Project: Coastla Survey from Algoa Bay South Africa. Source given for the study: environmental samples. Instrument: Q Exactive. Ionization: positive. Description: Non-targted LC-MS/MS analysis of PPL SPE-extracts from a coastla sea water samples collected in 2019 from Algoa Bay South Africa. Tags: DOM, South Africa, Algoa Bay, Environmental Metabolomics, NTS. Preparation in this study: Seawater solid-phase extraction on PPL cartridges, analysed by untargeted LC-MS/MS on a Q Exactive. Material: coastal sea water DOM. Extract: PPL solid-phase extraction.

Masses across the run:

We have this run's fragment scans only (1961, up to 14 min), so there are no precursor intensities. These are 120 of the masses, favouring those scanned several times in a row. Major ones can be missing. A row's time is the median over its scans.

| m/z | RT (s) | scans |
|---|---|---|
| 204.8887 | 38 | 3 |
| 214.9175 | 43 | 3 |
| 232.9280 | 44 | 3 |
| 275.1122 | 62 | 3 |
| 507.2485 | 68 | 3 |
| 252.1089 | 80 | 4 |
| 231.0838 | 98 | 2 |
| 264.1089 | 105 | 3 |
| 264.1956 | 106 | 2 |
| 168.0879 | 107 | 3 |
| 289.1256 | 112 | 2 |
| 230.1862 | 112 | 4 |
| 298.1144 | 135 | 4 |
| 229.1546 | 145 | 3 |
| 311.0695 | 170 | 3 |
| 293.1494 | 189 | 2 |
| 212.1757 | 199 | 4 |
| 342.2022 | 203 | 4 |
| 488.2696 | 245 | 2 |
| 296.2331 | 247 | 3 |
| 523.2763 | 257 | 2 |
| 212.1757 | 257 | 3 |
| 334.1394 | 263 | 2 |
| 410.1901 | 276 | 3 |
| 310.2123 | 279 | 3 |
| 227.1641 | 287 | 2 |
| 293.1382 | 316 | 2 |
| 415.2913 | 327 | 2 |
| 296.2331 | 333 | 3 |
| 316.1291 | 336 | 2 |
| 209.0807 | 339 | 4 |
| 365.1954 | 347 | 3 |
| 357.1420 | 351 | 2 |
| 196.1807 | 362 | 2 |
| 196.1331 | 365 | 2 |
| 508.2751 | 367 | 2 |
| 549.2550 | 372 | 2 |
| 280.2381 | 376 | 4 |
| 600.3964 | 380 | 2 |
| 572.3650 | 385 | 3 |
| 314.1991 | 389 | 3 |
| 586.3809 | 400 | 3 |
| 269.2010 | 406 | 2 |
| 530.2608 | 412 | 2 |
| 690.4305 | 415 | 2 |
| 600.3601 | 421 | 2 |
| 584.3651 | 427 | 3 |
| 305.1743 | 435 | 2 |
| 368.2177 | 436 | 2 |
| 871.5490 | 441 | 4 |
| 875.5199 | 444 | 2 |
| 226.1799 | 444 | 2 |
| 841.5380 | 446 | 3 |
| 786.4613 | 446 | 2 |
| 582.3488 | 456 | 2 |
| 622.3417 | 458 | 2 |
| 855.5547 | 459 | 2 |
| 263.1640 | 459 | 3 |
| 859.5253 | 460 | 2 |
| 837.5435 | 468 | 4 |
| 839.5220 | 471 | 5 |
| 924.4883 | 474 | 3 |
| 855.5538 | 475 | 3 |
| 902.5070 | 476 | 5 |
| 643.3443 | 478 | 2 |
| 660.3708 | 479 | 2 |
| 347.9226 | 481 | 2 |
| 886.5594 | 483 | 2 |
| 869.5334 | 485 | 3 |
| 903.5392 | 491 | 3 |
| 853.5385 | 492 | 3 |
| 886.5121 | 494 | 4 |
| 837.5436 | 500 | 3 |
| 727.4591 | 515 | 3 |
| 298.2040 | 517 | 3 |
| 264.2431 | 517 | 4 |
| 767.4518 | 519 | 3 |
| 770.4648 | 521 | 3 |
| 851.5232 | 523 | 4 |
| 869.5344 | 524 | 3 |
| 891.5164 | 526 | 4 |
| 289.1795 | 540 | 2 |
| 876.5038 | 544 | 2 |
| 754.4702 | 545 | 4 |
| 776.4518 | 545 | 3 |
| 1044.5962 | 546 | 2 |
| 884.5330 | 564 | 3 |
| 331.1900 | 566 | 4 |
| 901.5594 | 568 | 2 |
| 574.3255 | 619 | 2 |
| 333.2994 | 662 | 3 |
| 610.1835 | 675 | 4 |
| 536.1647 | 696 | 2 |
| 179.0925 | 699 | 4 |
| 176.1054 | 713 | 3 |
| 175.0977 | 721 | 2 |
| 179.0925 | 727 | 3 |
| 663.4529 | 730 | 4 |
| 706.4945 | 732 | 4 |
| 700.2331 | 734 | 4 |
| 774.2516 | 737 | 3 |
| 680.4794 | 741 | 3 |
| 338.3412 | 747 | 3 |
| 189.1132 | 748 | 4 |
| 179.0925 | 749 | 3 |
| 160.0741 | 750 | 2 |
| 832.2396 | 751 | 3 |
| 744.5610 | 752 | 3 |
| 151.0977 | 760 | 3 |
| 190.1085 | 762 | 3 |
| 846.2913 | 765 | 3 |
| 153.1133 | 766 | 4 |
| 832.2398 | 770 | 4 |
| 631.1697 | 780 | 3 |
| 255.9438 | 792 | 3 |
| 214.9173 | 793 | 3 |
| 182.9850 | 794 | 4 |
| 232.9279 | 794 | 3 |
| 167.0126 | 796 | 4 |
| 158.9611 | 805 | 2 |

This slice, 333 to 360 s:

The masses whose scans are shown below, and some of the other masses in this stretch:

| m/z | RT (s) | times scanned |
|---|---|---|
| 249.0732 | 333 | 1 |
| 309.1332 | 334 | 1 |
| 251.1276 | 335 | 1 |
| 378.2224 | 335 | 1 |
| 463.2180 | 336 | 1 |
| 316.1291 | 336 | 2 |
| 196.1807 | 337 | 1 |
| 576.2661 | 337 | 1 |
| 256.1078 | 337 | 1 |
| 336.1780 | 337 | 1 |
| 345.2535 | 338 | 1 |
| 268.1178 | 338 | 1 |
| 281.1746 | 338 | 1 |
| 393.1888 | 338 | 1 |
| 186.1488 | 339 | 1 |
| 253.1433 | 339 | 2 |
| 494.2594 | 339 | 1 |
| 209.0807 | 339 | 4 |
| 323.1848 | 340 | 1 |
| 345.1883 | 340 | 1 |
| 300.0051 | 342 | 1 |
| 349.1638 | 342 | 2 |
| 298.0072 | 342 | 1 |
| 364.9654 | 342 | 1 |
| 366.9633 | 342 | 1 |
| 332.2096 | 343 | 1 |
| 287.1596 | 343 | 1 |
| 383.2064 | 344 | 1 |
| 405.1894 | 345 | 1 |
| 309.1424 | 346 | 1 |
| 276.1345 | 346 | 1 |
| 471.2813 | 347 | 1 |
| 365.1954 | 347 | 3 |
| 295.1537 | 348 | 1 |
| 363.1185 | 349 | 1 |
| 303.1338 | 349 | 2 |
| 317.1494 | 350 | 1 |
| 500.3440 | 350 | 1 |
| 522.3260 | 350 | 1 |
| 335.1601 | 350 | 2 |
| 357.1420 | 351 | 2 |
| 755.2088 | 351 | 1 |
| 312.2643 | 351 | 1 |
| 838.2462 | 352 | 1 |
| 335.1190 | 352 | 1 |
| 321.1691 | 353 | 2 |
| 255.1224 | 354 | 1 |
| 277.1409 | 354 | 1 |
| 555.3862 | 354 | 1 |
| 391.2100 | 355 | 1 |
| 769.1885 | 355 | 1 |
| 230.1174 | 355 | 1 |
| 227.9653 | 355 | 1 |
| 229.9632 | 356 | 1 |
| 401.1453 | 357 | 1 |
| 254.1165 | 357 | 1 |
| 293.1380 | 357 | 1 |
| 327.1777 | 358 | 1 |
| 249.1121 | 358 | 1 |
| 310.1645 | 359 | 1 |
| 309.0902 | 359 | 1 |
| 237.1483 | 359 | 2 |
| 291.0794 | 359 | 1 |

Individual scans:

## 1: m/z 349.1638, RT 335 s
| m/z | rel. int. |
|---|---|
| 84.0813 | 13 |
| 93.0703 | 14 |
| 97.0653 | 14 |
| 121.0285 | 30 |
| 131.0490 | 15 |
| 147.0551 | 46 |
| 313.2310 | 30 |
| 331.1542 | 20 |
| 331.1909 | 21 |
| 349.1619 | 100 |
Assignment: Precursor loses H2O to 331.1542. Fragments with one fitting formula: 97.0653 C6H9O+, 93.0703 C7H9+, 84.0813 C5H10N+. Formula: undetermined. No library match.

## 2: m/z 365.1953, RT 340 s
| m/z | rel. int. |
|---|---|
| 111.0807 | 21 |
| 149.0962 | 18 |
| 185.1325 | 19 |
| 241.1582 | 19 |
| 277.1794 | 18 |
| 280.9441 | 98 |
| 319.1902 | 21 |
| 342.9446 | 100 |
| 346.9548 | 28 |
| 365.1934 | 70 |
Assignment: Ion formula C20H29O6+; adduct and structure open. (p = 0.94).
Assigned peaks: m/z 111.0807 C7H11O+; m/z 149.0962 C10H13O+; m/z 185.1325 C14H17+; m/z 319.1902 C19H27O4+ (CH2O2 lost); m/z 365.1934 C20H29O6+ precursor

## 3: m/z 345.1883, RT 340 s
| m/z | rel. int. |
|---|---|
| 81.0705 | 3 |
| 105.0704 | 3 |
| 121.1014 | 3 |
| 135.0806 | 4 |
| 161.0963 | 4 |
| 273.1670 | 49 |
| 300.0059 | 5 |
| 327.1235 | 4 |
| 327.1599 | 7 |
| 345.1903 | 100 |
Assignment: Fragments with one fitting formula: 135.0806 C9H11O+, 121.1014 C9H13+, 105.0704 C8H9+, 81.0705 C6H9+. Formula: undetermined. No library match.

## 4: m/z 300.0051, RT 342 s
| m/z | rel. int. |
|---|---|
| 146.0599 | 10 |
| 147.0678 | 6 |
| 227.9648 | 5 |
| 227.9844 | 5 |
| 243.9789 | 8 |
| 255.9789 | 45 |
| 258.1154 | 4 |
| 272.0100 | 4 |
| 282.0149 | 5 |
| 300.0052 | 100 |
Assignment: Ranked ion formulas (unconfirmed): C12H15BrNOS+ 0.28. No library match.

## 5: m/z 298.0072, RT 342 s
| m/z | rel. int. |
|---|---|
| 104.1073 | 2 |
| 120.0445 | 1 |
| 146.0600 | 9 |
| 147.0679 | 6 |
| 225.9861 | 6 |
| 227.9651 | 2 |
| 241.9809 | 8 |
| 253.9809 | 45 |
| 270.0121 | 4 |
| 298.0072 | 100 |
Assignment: Likely formula C12H12BrNO3 ([M+H]+, ion C12H13BrNO3+). (p = 0.83).
Assigned peaks: m/z 146.0600 C9H8NO+; m/z 147.0679 C9H9NO+•; m/z 225.9861 C9H9BrNO+ (C3H4O2 lost); m/z 241.9809 C9H9BrNO2+ (C3H4O lost); m/z 253.9809 C10H9BrNO2+ (C2H4O lost); m/z 270.0121 C11H13BrNO2+ (CO lost); m/z 298.0072 C12H13BrNO3+ precursor

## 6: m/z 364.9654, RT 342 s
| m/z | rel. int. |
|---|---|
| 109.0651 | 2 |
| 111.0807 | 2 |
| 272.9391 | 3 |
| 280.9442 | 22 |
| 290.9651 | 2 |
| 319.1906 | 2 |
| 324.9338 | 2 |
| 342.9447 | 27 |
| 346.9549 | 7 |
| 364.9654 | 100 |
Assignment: Precursor loses H2O to 346.9549. Fragments with one fitting formula: 111.0807 C7H11O+, 109.0651 C7H9O+. Formula: undetermined. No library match.

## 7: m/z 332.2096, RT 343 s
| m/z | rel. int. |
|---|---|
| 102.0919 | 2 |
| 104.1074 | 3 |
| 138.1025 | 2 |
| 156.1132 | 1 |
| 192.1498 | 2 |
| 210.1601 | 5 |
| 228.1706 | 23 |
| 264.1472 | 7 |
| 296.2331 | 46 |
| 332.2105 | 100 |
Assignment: Precursor loses HCl to 296.2331, C5H8 to 264.1472. Fragments with one fitting formula: 104.1074 C5H14NO+. Formula: undetermined. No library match.

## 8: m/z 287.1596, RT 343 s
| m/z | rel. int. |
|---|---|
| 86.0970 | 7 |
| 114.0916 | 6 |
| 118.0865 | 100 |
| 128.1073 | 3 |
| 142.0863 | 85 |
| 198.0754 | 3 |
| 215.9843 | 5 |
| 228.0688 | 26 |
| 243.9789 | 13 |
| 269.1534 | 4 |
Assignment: Likely formula C13H22N2O5 ([M+H]+, ion C13H23N2O5+). (p = 0.82). Likely class: Carboxylic acids and derivatives.
Assigned peaks: m/z 86.0970 C5H12N+; m/z 114.0916 C6H12NO+; m/z 118.0865 C5H12NO2+; m/z 142.0863 C7H12NO2+

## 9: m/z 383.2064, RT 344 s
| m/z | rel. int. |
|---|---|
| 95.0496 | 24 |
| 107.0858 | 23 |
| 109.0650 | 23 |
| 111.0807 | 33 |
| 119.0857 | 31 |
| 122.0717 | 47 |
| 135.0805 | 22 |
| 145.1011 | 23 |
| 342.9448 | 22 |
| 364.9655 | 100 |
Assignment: Fragments with one fitting formula: 145.1011 C11H13+, 135.0805 C9H11O+, 122.0717 C6H8N3+, 119.0857 C9H11+, 111.0807 C7H11O+, 109.0650 C7H9O+, 107.0858 C8H11+, 95.0496 C6H7O+. Formula: undetermined. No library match.

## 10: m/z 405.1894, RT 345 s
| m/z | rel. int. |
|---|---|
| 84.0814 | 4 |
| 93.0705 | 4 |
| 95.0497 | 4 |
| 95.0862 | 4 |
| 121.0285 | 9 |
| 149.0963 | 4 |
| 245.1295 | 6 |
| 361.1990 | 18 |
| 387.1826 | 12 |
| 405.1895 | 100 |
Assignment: Fragments with one fitting formula: 149.0963 C10H13O+, 95.0862 C7H11+, 95.0497 C6H7O+, 93.0705 C7H9+, 84.0814 C5H10N+. Formula: undetermined. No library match.

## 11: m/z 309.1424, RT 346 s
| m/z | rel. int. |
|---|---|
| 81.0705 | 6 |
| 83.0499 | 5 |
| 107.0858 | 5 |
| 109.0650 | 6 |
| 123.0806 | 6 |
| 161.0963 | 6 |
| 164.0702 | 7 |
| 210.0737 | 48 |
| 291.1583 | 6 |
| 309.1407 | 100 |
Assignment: Appears at about the same time as scan 8, and together they fit one molecule, C13H22N2O5, as [M+H]+ there and [M+Na]+ here. Without that clue: Fragments with one fitting formula: 123.0806 C8H11O+, 109.0650 C7H9O+, 107.0858 C8H11+, 83.0499 C5H7O+, 81.0705 C6H9+. Formula: undetermined. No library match.

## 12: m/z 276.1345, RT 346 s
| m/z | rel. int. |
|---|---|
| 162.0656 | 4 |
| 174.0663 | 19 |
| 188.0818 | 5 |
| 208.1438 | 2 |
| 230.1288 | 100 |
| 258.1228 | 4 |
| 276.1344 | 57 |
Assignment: Likely formula C14H17N3O3 ([M+H]+, ion C14H18N3O3+). (p = 0.76). Likely class: Carboxylic acids and derivatives.
Assigned peaks: m/z 174.0663 C9H8N3O+; m/z 188.0818 C10H10N3O+ (C4H8O2 lost); m/z 230.1288 C13H16N3O+ (CH2O2 lost); m/z 276.1344 C14H18N3O3+ precursor

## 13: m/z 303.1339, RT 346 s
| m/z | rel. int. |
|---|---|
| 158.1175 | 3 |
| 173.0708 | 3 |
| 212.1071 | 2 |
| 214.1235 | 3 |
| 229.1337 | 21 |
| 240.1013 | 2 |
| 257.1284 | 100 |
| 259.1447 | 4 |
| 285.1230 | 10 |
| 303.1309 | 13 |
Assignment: Ion formula C16H19N2O4+; adduct and structure open. (p = 1.00).
Assigned peaks: m/z 229.1337 C14H17N2O+ (C2H2O3 lost); m/z 257.1284 C15H17N2O2+ (CH2O2 lost)

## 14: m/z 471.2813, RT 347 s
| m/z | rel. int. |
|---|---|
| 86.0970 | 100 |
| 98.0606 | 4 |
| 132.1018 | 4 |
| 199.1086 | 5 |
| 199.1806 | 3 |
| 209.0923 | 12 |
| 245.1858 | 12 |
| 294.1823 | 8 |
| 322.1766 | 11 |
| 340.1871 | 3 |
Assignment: Best ion formula, uncertain: C22H39N4O7+. (p = 0.81).
Assigned peaks: m/z 86.0970 C5H12N+; m/z 98.0606 C5H8NO+; m/z 132.1018 C6H14NO2+; m/z 199.1086 C9H15N2O3+; m/z 209.0923 C10H13N2O3+; m/z 245.1858 C12H25N2O3+; m/z 294.1823 C15H24N3O3+; m/z 322.1766 C16H24N3O4+

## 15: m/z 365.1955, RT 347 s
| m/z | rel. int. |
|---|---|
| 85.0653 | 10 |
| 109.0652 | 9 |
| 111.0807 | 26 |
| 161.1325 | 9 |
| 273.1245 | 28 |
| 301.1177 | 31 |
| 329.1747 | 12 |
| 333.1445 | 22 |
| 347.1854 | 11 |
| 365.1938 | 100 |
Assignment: Precursor loses H2O to 347.1854, 2 H2O to 329.1747. Fragments with one fitting formula: 161.1325 C12H17+, 111.0807 C7H11O+, 109.0652 C7H9O+, 85.0653 C5H9O+. Formula: undetermined. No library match.

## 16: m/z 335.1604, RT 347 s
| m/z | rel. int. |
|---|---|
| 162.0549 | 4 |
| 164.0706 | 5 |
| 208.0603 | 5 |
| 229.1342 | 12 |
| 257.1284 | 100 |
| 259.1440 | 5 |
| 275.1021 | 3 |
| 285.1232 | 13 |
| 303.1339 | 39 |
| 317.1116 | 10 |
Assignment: Likely formula C17H22N2O5 ([M+H]+, ion C17H23N2O5+). (p = 0.83).
Assigned peaks: m/z 162.0549 C9H8NO2+; m/z 164.0706 C9H10NO2+; m/z 208.0603 C10H10NO4+; m/z 229.1342 C14H17N2O+; m/z 257.1284 C15H17N2O2+ (C2H6O3 lost); m/z 259.1440 C15H19N2O2+ (C2H4O3 lost); m/z 285.1232 C16H17N2O3+; m/z 303.1339 C16H19N2O4+ (CH4O lost)

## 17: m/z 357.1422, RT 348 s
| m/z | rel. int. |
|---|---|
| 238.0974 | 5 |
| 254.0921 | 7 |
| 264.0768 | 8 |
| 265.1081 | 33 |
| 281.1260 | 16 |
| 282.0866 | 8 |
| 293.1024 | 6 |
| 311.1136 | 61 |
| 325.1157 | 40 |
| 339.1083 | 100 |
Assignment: Comes out with scan 16, and the two masses fit one molecule, C17H22N2O5, as [M+H]+ there and [M+Na]+ here. So this ion is probably C17H22N2NaO5+.
Assigned peaks: m/z 265.1081 C14H17O5+ (C3H5N2Na lost); m/z 281.1260 C15H18N2NaO2+ (C2H4O3 lost); m/z 311.1136 C16H18NNaO4+•; m/z 325.1157 C16H18N2NaO4+ (CH4O lost)

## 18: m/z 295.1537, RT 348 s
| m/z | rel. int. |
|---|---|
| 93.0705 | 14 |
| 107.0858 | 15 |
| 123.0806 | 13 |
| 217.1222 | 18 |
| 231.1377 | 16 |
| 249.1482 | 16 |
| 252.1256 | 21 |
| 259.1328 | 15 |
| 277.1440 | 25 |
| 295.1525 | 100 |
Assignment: Precursor loses H2O to 277.1440, 2 H2O to 259.1328, CH2O2 to 249.1482, CH2O2 + H2O to 231.1377. Fragments with one fitting formula: 123.0806 C8H11O+, 107.0858 C8H11+, 93.0705 C7H9+. Formula: undetermined. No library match.

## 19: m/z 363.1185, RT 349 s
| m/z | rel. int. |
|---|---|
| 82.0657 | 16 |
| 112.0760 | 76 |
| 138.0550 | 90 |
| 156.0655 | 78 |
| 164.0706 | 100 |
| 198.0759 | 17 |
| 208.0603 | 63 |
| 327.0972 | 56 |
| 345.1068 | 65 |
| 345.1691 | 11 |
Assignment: Best ion formula, uncertain: C17H19N2O7+. (p = 0.90).
Assigned peaks: m/z 82.0657 C5H8N+; m/z 112.0760 C6H10NO+; m/z 138.0550 C7H8NO2+; m/z 156.0655 C7H10NO3+; m/z 164.0706 C9H10NO2+; m/z 198.0759 C9H12NO4+; m/z 208.0603 C10H10NO4+; m/z 327.0972 C17H15N2O5+ (2 H2O lost)

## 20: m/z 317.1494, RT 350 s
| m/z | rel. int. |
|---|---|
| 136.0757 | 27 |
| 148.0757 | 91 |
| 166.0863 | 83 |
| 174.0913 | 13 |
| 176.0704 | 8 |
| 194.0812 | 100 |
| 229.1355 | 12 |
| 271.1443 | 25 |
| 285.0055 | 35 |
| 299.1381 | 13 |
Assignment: Ion formula C17H21N2O4+; adduct and structure open. (p = 0.99).
Assigned peaks: m/z 136.0757 C8H10NO+; m/z 148.0757 C9H10NO+; m/z 166.0863 C9H12NO2+; m/z 174.0913 C11H12NO+; m/z 176.0704 C10H10NO2+; m/z 194.0812 C10H12NO3+; m/z 271.1443 C16H19N2O2+ (CH2O2 lost)

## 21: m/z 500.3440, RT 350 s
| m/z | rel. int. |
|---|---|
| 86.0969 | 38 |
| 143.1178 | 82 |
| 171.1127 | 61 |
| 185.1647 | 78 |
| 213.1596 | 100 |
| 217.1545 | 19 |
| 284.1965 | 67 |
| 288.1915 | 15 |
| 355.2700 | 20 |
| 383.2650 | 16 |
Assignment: Likely formula C24H45N5O6 ([M+H]+, ion C24H46N5O6+). (p = 0.94).
Assigned peaks: m/z 86.0969 C5H12N+; m/z 143.1178 C7H15N2O+; m/z 171.1127 C8H15N2O2+; m/z 185.1647 C10H21N2O+; m/z 213.1596 C11H21N2O2+; m/z 217.1545 C10H21N2O3+; m/z 284.1965 C14H26N3O3+; m/z 288.1915 C13H26N3O4+; m/z 355.2700 C18H35N4O3+; m/z 383.2650 C19H35N4O4+

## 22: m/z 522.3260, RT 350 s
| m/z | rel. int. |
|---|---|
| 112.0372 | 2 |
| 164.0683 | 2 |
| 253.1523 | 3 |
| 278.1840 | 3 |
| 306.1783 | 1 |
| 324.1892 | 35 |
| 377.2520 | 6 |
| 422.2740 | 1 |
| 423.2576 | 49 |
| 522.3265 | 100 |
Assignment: Elutes with scan 21, and the two masses fit one molecule, C24H45N5O6, as [M+H]+ there and [M+Na]+ here. So this ion is probably C24H45N5NaO6+.
Assigned peaks: m/z 164.0683 C7H11NNaO2+; m/z 253.1523 C11H22N2NaO3+; m/z 377.2520 C18H34N4NaO3+; m/z 423.2576 C19H36N4NaO5+ (C5H9NO lost); m/z 522.3265 C24H45N5NaO6+ precursor

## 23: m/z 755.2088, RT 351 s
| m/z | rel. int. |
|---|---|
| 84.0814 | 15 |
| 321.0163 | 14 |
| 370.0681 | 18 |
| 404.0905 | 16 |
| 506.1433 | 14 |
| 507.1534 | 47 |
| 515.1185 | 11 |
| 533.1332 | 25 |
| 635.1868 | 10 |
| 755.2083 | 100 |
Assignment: Fragments with one fitting formula: 84.0814 C5H10N+. Ranked ion formulas (unconfirmed): C40H39N2O9S2+ 0.37; C39H35N2O14+ 0.18. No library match.

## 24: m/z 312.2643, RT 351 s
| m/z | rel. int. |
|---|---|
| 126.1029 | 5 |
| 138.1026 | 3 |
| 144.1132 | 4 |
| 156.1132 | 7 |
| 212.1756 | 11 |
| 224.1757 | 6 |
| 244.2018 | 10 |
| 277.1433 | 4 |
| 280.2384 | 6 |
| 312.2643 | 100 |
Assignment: Precursor loses CH4O to 280.2384, C5H8 to 244.2018. Ranked ion formulas (unconfirmed): C17H34N3O2+ 0.55. If C17H34N3O2+: fragment formulas: 280.2384 C16H30N3O+, 244.2018 C12H26N3O2+, 224.1757 C12H22N3O+, 212.1756 C11H22N3O+, 156.1132 C7H14N3O+, 144.1132 C6H14N3O+, 138.1026 C7H12N3+, 126.1029 C6H12N3+. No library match.

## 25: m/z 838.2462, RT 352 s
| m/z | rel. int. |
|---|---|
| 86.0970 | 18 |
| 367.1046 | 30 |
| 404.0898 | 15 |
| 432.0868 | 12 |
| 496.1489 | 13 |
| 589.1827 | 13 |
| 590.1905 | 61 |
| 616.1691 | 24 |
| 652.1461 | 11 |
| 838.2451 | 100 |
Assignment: Fragments with one fitting formula: 86.0970 C5H12N+. Formula: undetermined. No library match.

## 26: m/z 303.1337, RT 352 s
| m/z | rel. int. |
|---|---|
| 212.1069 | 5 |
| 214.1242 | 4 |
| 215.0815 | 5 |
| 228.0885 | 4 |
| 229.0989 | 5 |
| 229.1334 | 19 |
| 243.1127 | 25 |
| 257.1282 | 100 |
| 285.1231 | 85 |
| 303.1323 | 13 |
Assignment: Ion formula C16H19N2O4+; adduct and structure open. (p = 1.00).
Assigned peaks: m/z 212.1069 C14H14NO+ (C2H5NO3 lost); m/z 215.0815 C12H11N2O2+ (C4H8O2 lost); m/z 229.1334 C14H17N2O+ (C2H2O3 lost); m/z 243.1127 C14H15N2O2+ (C2H4O2 lost); m/z 257.1282 C15H17N2O2+ (CH2O2 lost); m/z 285.1231 C16H17N2O3+ (H2O lost); m/z 303.1323 C16H19N2O4+ precursor

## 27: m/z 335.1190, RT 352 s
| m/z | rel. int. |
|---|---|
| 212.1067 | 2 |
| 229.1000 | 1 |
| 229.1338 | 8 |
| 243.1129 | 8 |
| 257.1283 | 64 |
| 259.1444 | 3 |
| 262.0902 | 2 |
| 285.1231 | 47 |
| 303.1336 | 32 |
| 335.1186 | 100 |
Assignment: Reads as metal adduct ion. (p = 0.51)

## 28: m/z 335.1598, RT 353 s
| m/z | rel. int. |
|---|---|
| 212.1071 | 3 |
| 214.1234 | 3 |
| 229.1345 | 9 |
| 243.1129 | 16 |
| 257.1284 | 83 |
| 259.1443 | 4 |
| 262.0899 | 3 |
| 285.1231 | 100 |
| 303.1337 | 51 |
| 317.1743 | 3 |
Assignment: Likely formula C17H22N2O5 ([M+H]+, ion C17H23N2O5+). (p = 0.92).
Assigned peaks: m/z 229.1345 C14H17N2O+; m/z 243.1129 C14H15N2O2+ (C3H8O3 lost); m/z 257.1284 C15H17N2O2+ (C2H6O3 lost); m/z 285.1231 C16H17N2O3+; m/z 303.1337 C16H19N2O4+ (CH4O lost)

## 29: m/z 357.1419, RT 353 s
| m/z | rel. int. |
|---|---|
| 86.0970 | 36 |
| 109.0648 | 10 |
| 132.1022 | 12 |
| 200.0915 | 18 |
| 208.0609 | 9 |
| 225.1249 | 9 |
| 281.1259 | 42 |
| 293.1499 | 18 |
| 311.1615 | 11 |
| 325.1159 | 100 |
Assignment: Appears at about the same time as scan 16, and together they fit one molecule, C17H22N2O5, as [M+H]+ there and [M+Na]+ here. That would make the ion C17H22N2NaO5+.
Assigned peaks: m/z 86.0970 C5H12N+; m/z 109.0648 C7H9O+; m/z 132.1022 C6H14NO2+; m/z 200.0915 C9H14NO4+; m/z 208.0609 C10H10NO4+; m/z 281.1259 C15H18N2NaO2+ (C2H4O3 lost); m/z 293.1499 C15H21N2O4+ (C2HNaO lost); m/z 325.1159 C16H18N2NaO4+ (CH4O lost)

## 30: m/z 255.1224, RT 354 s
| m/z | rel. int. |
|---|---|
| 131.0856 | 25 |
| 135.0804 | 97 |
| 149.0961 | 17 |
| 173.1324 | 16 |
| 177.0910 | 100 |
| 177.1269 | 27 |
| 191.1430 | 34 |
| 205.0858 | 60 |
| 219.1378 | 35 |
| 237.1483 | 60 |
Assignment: Likely formula C13H18O5 ([M+H]+, ion C13H19O5+). (p = 0.82).
Assigned peaks: m/z 131.0856 C10H11+; m/z 135.0804 C9H11O+; m/z 149.0961 C10H13O+; m/z 177.0910 C11H13O2+ (C2H6O3 lost); m/z 177.1269 C12H17O+ (CH2O4 lost); m/z 205.0858 C12H13O3+

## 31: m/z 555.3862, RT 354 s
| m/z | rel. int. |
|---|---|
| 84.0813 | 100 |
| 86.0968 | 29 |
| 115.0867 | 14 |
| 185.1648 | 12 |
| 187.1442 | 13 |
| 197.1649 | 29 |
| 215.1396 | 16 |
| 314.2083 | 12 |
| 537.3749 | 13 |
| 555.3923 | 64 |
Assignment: Fragments with one fitting formula: 115.0867 C5H11N2O+, 86.0968 C5H12N+, 84.0813 C5H10N+. Formula: undetermined. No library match.

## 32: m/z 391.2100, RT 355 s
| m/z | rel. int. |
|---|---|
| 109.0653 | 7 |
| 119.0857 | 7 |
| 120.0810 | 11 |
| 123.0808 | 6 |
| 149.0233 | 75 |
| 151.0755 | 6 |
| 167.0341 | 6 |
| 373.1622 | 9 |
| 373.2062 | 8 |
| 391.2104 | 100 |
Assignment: Fragments with one fitting formula: 123.0808 C8H11O+, 120.0810 C8H10N+, 119.0857 C9H11+, 109.0653 C7H9O+. Ranked ion formulas (unconfirmed): C22H31O6+ 0.13. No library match.

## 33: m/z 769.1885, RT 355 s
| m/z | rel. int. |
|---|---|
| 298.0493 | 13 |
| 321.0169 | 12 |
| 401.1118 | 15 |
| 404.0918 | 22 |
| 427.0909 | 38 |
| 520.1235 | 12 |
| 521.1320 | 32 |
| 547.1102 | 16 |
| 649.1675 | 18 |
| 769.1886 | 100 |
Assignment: Formula: undetermined. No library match.

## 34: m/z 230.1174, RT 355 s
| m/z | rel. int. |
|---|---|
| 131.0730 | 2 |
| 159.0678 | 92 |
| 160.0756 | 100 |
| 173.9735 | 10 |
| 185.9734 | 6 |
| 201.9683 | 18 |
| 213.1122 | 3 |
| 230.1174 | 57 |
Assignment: Likely formula C14H15NO2 ([M+H]+, ion C14H16NO2+). (p = 0.71).
Assigned peaks: m/z 159.0678 C10H9NO+•; m/z 160.0756 C10H10NO+ (C4H6O lost); m/z 230.1174 C14H16NO2+ precursor

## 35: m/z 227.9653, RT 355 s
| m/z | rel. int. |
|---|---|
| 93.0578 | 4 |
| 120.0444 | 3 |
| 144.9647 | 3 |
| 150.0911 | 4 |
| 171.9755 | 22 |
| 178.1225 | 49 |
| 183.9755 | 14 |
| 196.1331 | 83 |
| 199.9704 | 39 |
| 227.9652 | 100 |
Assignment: Precursor loses CO to 199.9704, CO2 to 183.9755. Formula: undetermined. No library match.

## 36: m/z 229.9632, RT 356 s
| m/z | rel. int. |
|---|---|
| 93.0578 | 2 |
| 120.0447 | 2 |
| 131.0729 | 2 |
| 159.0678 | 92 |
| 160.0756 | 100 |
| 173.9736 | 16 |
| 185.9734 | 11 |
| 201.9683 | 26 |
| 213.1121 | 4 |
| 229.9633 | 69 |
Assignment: Precursor loses CO to 201.9683, CO2 to 185.9734. Formula: undetermined. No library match.

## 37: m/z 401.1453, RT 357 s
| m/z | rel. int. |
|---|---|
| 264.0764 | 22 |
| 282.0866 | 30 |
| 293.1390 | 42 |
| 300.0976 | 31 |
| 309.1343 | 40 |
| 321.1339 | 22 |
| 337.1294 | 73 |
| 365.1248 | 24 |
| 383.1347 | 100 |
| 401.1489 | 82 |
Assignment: Precursor loses 2 H2O to 365.1248, CH2O2 + H2O to 337.1294. Ranked ion formulas (unconfirmed): C19H21N4O6+ 0.90. The first would be C19H20N4O6 as [M+H]+. If C19H21N4O6+: fragments: 383.1347 C19H19N4O5+, 365.1248 C19H17N4O4+, 337.1294 C18H17N4O3+, 300.0976 C15H14N3O4+, 264.0764 C15H10N3O2+. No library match.

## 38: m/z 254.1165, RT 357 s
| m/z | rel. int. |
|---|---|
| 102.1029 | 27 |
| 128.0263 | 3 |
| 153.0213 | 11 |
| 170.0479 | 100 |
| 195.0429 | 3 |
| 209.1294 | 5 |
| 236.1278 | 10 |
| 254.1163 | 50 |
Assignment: Level 2: Proguanil | C11H16ClN5 | [M+H]+ | CC(C)N=C(N)N=C(N)Nc1ccc(Cl)cc1. Class: Organic nitrogen compounds / Organonitrogen compounds.
Assigned peaks: m/z 102.1029 C4H12N3+; m/z 128.0263 C6H7ClN+ (*Nc1ccc(Cl)cc1); m/z 153.0213 C7H6ClN2+; m/z 170.0479 C7H9ClN3+ (*N=C(N)Nc1ccc(Cl)cc1); m/z 195.0429 C8H8ClN4+ (C3H9N lost); m/z 254.1163 C11H17ClN5+ precursor

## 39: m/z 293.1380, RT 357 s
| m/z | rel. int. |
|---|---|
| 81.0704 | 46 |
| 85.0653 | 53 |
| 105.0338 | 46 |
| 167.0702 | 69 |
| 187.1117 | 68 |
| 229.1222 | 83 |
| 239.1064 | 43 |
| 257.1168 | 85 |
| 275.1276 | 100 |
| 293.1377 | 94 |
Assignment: Ion formula C16H21O5+; adduct and structure open. (p = 1.00).
Assigned peaks: m/z 81.0704 C6H9+; m/z 85.0653 C5H9O+; m/z 105.0338 C7H5O+; m/z 167.0702 C9H11O3+; m/z 187.1117 C13H15O+; m/z 229.1222 C15H17O2+ (CH2O2 + H2O lost); m/z 239.1064 C16H15O2+ (3 H2O lost); m/z 275.1276 C16H19O4+ (H2O lost); m/z 293.1377 C16H21O5+ precursor

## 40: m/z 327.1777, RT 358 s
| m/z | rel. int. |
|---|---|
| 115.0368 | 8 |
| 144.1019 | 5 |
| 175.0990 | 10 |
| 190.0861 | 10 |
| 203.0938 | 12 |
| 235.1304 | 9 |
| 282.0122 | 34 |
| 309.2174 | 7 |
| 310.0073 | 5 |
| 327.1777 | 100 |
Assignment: Fragments with one fitting formula: 144.1019 C7H14NO2+. Formula: undetermined. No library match.

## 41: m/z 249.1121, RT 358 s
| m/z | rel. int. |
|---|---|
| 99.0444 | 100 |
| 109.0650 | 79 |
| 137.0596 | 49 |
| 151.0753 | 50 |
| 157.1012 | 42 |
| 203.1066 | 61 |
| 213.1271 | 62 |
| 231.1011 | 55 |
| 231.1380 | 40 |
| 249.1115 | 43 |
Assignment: Ion formula C14H17O4+; adduct and structure open. (p = 1.00).
Assigned peaks: m/z 99.0444 C5H7O2+; m/z 109.0650 C7H9O+; m/z 137.0596 C8H9O2+; m/z 151.0753 C9H11O2+ (C5H6O2 lost); m/z 157.1012 C12H13+ (C2H4O4 lost); m/z 203.1066 C13H15O2+ (CH2O2 lost); m/z 249.1115 C14H17O4+ precursor

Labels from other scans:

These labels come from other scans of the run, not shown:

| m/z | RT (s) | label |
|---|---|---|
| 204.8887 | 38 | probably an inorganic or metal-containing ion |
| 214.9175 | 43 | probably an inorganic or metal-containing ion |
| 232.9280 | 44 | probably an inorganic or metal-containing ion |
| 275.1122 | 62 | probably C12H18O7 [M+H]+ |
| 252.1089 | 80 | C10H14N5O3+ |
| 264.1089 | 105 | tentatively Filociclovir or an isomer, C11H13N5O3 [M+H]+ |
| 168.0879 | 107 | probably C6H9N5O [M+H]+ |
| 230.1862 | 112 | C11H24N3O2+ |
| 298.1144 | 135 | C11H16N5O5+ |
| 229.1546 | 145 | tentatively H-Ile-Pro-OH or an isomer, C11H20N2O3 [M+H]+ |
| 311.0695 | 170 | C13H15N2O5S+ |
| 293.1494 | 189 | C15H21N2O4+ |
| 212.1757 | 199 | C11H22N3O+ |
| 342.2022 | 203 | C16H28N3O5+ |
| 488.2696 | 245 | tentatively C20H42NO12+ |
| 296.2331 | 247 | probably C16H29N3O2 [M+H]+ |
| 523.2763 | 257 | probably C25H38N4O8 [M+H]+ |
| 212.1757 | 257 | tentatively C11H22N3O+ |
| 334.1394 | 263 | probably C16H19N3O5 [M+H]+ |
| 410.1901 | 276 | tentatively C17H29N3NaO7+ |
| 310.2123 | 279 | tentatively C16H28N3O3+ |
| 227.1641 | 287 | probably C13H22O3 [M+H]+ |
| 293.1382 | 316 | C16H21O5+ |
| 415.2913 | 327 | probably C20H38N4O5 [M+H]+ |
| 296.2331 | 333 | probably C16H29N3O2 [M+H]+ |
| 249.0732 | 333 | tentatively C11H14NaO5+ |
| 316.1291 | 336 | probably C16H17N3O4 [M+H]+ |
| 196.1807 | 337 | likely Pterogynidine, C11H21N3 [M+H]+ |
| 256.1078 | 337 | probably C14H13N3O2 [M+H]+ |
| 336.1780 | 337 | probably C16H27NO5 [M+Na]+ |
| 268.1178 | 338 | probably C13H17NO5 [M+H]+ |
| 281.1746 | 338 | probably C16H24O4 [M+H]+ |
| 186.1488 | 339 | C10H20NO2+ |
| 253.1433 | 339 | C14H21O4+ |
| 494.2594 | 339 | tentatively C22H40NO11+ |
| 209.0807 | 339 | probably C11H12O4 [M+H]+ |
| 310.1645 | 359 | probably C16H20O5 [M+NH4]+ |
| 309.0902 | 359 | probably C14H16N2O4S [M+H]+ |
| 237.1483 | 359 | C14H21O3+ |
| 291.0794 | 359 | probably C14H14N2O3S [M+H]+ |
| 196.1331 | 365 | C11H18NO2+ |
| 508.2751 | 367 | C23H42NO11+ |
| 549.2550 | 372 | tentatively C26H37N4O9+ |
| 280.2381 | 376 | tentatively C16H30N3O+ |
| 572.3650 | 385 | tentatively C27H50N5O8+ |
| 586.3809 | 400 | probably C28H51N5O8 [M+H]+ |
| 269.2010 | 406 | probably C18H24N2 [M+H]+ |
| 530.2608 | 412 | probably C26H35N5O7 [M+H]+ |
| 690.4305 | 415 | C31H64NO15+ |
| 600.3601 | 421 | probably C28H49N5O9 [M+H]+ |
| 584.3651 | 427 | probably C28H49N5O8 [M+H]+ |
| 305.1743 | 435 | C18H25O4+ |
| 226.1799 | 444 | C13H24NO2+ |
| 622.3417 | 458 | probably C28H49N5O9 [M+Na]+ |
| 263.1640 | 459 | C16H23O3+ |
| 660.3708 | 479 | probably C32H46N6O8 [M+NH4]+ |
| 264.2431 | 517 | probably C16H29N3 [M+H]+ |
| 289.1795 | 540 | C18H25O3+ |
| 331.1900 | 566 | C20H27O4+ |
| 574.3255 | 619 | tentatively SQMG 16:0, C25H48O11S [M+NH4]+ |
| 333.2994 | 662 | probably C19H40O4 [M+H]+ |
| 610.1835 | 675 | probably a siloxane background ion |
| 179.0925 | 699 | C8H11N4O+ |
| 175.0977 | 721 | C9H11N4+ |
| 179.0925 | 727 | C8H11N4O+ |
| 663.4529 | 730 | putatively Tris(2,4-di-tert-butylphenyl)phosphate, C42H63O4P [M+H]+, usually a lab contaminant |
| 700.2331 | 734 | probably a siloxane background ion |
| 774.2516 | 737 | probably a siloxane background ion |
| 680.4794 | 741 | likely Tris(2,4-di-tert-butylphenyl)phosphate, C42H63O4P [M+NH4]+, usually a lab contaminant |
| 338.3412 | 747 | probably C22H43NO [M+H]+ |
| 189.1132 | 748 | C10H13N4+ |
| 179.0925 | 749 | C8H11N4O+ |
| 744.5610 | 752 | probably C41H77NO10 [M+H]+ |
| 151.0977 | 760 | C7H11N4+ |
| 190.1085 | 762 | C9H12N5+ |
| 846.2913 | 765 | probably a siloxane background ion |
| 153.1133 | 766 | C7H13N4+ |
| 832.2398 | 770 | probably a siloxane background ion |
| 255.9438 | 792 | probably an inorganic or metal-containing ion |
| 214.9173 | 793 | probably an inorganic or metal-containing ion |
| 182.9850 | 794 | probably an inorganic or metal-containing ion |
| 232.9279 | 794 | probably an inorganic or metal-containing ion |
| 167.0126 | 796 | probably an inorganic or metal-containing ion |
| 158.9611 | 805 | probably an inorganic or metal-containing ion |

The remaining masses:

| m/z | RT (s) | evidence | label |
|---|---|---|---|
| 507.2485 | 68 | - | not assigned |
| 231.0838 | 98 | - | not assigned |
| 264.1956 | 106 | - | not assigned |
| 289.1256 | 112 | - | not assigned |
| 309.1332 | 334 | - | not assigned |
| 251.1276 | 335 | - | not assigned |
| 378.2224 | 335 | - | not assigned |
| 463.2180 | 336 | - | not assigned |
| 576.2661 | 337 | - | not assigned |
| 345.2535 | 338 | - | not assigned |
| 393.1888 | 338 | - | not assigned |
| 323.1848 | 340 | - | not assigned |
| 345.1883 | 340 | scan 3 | not assigned |
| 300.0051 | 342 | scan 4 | not assigned |
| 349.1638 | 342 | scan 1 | not assigned |
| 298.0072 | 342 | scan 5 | probably C12H12BrNO3 [M+H]+ |
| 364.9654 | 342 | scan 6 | not assigned |
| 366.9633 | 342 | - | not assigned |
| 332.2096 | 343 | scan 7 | not assigned |
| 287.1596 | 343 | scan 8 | probably C13H22N2O5 [M+H]+ |
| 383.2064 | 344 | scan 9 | not assigned |
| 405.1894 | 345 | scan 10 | not assigned |
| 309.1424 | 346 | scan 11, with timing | probably [M+Na]+ of the molecule that gives 287.1596 (C13H22N2O5) |
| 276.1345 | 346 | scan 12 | probably C14H17N3O3 [M+H]+ |
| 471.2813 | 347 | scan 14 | tentatively C22H39N4O7+ |
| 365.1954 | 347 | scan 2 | C20H29O6+ |
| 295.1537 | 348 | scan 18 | not assigned |
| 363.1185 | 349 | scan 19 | tentatively C17H19N2O7+ |
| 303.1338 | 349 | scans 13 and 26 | C16H19N2O4+ |
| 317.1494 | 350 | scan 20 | C17H21N2O4+ |
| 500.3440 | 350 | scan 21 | probably C24H45N5O6 [M+H]+ |
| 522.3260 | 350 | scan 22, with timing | probably [M+Na]+ of the molecule that gives 500.3440 (C24H45N5O6) |
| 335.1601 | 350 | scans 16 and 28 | probably C17H22N2O5 [M+H]+ |
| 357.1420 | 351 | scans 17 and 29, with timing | probably [M+Na]+ of the molecule that gives 335.1601 (C17H22N2O5) |
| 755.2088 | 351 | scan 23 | not assigned |
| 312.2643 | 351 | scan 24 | not assigned |
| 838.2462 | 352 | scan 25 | not assigned |
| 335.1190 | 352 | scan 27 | probably a metal adduct ion |
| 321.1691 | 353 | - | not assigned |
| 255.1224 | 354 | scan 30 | probably C13H18O5 [M+H]+ |
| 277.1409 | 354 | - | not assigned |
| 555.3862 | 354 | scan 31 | not assigned |
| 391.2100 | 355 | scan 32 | not assigned |
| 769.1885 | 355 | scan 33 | not assigned |
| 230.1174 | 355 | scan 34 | probably C14H15NO2 [M+H]+ |
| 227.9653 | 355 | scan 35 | not assigned |
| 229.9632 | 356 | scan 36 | not assigned |
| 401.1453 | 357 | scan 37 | not assigned |
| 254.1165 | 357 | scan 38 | putatively Proguanil, C11H16ClN5 [M+H]+ |
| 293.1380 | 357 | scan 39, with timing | probably [M+H]+ of the molecule that gives 310.1645 (C16H20O5) |
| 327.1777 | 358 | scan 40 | not assigned |
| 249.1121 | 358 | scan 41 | C14H17O4+ |
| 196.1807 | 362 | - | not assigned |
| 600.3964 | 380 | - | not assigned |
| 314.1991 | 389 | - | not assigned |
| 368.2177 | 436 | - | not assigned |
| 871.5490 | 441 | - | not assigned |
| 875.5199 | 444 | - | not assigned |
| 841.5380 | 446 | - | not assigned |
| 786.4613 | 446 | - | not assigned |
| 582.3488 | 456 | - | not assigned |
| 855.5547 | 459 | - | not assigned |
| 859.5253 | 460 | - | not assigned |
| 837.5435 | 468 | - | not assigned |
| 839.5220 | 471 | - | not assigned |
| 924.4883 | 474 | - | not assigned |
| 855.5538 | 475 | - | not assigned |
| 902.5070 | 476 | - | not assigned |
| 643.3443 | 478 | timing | probably [M+H]+ of the molecule that gives 660.3708 (C32H46N6O8) |
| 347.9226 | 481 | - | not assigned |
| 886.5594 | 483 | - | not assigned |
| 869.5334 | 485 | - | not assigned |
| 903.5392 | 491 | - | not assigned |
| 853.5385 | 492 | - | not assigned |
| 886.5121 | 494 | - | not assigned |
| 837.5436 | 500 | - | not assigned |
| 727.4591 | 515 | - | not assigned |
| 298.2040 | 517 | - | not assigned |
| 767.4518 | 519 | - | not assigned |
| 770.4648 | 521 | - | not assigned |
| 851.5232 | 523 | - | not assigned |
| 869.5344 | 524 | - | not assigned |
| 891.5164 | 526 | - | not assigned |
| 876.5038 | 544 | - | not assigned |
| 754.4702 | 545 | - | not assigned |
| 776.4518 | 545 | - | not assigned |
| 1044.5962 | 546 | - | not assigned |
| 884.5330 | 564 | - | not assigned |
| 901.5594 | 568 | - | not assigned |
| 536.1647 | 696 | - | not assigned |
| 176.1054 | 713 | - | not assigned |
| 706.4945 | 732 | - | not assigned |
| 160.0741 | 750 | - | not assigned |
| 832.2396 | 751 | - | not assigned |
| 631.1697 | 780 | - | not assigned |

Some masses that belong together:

- At 343 s, 2 masses probably come from one molecule, C13H22N2O5: 287.1596 [M+H]+ and 309.1424 [M+Na]+.
- At 350 s, 2 masses probably come from one molecule, C24H45N5O6: 500.3440 [M+H]+ and 522.3260 [M+Na]+.
- At 350 s, 2 masses probably come from one molecule, C17H22N2O5: 335.1601 [M+H]+ and 357.1420 [M+Na]+.
- At 359 s, 2 masses probably come from one molecule, C16H20O5: 310.1645 [M+NH4]+ and 293.1380 [M+H]+.
- At 479 s, 2 masses probably come from one molecule, C32H46N6O8: 660.3708 [M+NH4]+ and 643.3443 [M+H]+.